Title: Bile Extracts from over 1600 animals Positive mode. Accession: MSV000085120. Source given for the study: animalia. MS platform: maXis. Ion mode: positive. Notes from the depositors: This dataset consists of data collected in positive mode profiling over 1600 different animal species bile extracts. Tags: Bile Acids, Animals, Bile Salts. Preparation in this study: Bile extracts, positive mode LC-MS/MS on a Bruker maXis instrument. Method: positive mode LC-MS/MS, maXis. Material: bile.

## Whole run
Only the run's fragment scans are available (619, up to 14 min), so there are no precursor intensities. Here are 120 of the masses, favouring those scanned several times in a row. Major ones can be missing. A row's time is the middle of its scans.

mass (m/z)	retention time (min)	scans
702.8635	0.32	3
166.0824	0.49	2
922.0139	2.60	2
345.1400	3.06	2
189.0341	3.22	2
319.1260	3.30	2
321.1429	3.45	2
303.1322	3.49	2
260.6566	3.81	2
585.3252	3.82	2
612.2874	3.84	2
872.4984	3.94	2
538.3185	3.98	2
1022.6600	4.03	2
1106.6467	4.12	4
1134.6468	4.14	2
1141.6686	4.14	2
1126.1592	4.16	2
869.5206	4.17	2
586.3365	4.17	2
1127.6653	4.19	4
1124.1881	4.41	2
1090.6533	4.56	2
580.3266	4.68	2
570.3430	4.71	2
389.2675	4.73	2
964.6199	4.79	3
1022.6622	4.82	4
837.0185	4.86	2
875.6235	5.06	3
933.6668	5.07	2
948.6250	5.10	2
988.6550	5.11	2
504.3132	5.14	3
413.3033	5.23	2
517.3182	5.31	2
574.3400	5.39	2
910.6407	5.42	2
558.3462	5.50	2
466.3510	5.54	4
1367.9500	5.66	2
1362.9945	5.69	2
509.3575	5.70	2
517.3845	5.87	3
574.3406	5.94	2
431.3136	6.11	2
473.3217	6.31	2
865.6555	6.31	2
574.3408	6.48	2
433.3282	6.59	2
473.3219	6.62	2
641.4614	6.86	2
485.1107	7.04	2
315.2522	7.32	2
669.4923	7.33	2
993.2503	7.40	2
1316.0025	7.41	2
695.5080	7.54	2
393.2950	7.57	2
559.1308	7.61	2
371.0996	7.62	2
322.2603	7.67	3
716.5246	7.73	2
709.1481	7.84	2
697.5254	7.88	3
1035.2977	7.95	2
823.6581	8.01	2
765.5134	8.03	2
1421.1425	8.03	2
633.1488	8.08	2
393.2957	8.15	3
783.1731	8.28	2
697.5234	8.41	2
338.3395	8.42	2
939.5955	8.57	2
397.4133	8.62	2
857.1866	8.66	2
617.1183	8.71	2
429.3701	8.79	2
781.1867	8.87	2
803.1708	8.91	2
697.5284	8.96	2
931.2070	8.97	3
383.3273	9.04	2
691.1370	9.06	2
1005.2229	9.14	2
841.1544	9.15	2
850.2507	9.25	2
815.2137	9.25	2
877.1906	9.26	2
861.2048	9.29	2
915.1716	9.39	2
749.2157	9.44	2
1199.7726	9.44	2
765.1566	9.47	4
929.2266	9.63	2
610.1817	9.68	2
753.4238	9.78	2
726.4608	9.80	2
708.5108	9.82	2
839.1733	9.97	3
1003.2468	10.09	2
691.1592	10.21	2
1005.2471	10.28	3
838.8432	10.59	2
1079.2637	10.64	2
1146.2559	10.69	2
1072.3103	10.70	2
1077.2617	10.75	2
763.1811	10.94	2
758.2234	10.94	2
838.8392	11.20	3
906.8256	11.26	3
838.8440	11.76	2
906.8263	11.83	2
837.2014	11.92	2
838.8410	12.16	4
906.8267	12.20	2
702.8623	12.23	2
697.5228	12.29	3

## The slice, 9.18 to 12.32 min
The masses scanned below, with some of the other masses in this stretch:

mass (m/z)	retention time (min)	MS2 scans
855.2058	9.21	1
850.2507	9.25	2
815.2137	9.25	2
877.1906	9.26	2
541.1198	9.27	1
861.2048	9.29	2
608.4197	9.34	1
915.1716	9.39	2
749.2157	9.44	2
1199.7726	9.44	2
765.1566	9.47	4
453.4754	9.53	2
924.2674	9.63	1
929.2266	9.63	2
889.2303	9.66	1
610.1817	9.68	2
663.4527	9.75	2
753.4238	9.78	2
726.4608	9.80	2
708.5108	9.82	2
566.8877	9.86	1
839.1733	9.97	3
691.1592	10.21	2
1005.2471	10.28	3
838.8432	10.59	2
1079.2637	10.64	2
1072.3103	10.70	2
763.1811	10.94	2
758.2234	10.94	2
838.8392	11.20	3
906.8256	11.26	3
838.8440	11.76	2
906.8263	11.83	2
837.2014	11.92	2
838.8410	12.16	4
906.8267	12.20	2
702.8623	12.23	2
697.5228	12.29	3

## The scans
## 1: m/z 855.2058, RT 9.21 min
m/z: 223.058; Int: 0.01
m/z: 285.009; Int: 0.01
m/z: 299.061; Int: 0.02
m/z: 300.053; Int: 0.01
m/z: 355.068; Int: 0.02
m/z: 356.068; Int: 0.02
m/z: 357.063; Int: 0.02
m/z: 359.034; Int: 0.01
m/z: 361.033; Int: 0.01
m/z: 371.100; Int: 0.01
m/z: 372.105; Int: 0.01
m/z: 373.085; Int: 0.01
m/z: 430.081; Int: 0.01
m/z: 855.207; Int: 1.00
Tentative composition C42H40NaO18+. A better scan would help confirm this. Estimated probability 0.74.
Peak assignments:
299.061 C9H15O11+
371.100 C16H19O10+
855.207 precursor

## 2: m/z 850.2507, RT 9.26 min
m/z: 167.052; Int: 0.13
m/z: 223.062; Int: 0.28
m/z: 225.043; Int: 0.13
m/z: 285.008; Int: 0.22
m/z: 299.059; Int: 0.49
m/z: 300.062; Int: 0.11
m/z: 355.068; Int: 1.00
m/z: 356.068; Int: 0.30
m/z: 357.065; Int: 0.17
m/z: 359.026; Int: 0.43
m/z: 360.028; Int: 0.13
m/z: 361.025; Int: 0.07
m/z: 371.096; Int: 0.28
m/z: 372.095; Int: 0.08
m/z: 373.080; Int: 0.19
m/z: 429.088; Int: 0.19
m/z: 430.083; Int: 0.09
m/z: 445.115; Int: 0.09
Reads as siloxane background ion. Estimated probability 0.95.

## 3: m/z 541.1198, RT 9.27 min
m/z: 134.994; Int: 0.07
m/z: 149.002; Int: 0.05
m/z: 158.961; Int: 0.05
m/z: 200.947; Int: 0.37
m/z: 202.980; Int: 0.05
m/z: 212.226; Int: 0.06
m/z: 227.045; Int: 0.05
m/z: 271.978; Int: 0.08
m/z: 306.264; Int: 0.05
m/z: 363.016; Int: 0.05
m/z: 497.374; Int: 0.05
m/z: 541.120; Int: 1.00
Reads as siloxane background ion. A better scan would help confirm this. Estimated probability 0.93.

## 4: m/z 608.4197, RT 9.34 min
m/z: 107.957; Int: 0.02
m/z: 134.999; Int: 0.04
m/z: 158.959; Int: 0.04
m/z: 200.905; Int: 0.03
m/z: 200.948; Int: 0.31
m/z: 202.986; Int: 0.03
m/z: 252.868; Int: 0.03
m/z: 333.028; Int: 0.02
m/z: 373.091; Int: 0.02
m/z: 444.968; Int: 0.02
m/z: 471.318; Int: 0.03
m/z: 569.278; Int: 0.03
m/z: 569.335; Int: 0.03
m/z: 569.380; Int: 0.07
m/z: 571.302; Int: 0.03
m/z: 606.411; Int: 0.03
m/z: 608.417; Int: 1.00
Formula candidates: C31H64NO6P2+, score 0.19. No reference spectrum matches.

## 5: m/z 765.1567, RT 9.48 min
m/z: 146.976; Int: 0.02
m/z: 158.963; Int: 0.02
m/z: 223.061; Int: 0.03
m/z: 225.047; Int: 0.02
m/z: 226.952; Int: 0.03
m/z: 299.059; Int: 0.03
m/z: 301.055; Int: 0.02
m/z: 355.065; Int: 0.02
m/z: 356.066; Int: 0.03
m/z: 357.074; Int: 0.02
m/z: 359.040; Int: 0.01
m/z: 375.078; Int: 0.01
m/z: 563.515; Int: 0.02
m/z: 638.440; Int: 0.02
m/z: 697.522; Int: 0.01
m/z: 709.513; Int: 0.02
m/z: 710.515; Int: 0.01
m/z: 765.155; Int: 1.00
Reads as siloxane background ion. A better scan would help confirm this. Estimated probability 0.93.

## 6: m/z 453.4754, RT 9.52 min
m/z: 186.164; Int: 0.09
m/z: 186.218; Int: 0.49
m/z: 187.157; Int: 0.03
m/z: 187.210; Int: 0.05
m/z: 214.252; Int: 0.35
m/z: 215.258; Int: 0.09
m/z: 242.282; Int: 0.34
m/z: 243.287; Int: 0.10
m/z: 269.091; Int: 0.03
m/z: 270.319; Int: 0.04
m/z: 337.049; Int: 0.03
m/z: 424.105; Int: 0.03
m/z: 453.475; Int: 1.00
Tentative composition C29H61N2O+. This ion alone may not settle the call.

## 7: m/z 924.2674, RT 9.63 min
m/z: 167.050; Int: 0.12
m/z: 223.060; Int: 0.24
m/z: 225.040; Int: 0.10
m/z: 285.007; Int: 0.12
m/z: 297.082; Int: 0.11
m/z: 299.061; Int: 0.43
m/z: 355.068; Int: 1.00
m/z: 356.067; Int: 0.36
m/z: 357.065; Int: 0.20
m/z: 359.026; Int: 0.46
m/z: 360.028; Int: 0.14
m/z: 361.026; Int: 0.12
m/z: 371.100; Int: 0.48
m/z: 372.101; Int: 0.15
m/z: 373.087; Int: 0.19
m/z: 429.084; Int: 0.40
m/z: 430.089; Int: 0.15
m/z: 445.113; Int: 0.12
Reads as siloxane background ion. Estimated probability 0.95.

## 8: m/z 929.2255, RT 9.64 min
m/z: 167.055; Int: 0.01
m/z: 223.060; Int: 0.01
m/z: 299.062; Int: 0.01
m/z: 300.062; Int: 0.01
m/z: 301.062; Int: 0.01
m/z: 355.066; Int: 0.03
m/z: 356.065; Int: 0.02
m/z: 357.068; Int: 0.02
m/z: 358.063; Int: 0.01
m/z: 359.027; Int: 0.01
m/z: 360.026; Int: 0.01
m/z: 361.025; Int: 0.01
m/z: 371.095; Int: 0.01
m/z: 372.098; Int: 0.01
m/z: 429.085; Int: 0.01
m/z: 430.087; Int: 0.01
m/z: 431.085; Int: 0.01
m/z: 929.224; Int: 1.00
Reads as siloxane background ion. Estimated probability 0.95.

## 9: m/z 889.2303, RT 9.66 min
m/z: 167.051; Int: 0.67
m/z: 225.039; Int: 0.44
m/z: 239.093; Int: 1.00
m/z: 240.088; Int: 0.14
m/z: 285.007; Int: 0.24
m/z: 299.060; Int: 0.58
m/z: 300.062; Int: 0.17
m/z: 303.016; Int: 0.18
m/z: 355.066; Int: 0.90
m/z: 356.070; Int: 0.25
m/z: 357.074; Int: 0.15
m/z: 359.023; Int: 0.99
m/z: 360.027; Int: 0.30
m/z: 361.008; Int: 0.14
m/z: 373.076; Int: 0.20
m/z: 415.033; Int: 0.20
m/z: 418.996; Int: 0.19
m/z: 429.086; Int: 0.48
Reads as siloxane background ion. Estimated probability 0.95.

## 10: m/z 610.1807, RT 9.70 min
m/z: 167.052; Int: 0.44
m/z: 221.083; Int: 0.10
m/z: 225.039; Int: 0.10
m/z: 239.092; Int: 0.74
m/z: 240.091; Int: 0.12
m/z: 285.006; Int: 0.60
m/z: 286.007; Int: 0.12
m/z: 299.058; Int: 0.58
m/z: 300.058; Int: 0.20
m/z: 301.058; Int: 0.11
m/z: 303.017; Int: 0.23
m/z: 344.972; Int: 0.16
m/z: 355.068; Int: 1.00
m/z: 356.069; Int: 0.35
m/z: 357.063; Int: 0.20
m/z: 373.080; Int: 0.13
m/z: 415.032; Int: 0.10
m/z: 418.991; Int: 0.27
Reads as siloxane background ion. Estimated probability 0.95.

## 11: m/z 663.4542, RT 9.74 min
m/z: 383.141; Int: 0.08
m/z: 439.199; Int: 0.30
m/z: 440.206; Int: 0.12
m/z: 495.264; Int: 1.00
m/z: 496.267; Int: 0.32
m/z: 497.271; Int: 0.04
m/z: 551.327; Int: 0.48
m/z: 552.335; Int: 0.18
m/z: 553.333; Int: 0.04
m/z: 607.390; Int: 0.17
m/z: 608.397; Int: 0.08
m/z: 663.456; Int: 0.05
[M+H]+, C42H63O4P, CC(C)(C)c1ccc(OP(=O)(Oc2ccc(C(C)(C)C)cc2C(C)(C)C)Oc2ccc(C(C)(C)C)cc2C(C)(C)C)c(C(C)(C)C)c1, Tris(2,4-di-tert-butylphenyl)phosphate [level 2]. (Organic phosphoric acids and derivatives).
Peak assignments:
383.141 C22H24O4P+
495.264 C30H40O4P+ loss of C12H24
551.327 C34H48O4P+ loss of C8H16
607.390 C38H56O4P+ loss of C4H8
663.456 precursor

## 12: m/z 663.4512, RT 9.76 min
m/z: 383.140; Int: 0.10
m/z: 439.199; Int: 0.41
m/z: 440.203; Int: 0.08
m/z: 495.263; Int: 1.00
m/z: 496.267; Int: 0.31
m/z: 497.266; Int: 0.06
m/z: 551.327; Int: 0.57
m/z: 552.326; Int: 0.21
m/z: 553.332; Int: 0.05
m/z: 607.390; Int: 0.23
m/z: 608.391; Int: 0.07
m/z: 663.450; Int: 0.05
[M+H]+, C42H63O4P, CC(C)(C)c1ccc(OP(=O)(Oc2ccc(C(C)(C)C)cc2C(C)(C)C)Oc2ccc(C(C)(C)C)cc2C(C)(C)C)c(C(C)(C)C)c1, Tris(2,4-di-tert-butylphenyl)phosphate [level 2]. Compound class: Organic phosphoric acids and derivatives.
Peak assignments:
383.140 C22H24O4P+
439.199 C26H32O4P+
495.263 C30H40O4P+ loss of C12H24
551.327 C34H48O4P+ loss of C8H16
607.390 C38H56O4P+ loss of C4H8
663.450 precursor

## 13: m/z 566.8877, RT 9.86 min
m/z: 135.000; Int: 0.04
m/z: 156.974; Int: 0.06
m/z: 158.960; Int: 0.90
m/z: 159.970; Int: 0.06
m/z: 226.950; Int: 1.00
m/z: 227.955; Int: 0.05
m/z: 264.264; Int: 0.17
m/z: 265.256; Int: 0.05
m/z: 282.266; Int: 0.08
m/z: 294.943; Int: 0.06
Reads as salt cluster ion. Estimated probability 0.80.

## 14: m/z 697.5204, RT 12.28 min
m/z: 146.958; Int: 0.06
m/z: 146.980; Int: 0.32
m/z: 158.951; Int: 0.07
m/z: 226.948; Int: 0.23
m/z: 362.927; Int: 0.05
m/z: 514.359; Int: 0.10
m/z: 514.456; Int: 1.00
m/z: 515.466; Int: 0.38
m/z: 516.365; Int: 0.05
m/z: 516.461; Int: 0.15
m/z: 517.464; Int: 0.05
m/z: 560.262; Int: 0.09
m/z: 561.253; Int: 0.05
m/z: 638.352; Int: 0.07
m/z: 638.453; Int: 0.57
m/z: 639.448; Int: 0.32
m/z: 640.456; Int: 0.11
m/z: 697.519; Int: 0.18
Likely formula C37H75N2O6P ([M+Na]+, ion C37H75N2NaO6P+). Estimated probability 0.94.
Peak assignments:
146.958 C2N2O4P+
514.359 C26H54NNaO5P+ loss of C11H21NO
638.453 C34H66NNaO6P+ loss of C3H9N
639.448 C33H65N2NaO6P+ loss of C4H10
697.519 precursor

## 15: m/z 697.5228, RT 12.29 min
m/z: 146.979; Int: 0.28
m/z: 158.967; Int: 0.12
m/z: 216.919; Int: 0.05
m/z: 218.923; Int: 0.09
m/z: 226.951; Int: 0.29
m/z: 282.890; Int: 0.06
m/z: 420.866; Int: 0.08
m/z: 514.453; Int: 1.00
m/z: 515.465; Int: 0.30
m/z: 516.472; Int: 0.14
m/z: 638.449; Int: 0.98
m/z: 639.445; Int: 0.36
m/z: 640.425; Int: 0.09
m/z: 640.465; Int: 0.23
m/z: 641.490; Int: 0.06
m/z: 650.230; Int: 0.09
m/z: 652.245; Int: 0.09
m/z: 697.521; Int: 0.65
Likely formula C37H75N2O6P ([M+Na]+, ion C37H75N2NaO6P+). Estimated probability 0.94.
Peak assignments:
638.449 C34H66NNaO6P+ loss of C3H9N
639.445 C33H65N2NaO6P+ loss of C4H10
640.465 C34H68NNaO6P+ loss of C3H7N
697.521 precursor

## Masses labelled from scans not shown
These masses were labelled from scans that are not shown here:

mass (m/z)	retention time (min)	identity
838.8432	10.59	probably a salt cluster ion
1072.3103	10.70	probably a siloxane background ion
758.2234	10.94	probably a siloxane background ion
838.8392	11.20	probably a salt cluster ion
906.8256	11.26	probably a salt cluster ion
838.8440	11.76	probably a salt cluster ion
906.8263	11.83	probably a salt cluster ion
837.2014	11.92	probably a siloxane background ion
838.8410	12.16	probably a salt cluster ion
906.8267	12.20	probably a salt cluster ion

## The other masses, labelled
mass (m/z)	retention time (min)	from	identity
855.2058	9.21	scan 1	tentatively C42H40NaO18+
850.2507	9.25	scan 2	probably a siloxane background ion
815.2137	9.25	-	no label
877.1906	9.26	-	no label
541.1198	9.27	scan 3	probably a siloxane background ion
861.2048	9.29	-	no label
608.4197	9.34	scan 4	no label
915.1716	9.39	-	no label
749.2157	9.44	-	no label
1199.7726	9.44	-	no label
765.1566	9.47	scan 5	probably a siloxane background ion
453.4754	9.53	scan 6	tentatively C29H61N2O+
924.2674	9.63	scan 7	probably a siloxane background ion
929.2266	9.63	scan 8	probably a siloxane background ion
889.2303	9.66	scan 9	probably a siloxane background ion
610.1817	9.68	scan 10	probably a siloxane background ion
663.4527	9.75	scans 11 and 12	putatively Tris(2,4-di-tert-butylphenyl)phosphate, C42H63O4P [M+H]+, usually a lab contaminant
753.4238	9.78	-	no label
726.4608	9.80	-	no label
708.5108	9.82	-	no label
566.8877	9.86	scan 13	probably a salt cluster ion
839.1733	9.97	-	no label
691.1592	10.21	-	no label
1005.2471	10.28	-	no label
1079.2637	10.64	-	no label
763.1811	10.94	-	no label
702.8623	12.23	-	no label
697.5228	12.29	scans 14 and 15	probably C37H75N2O6P [M+Na]+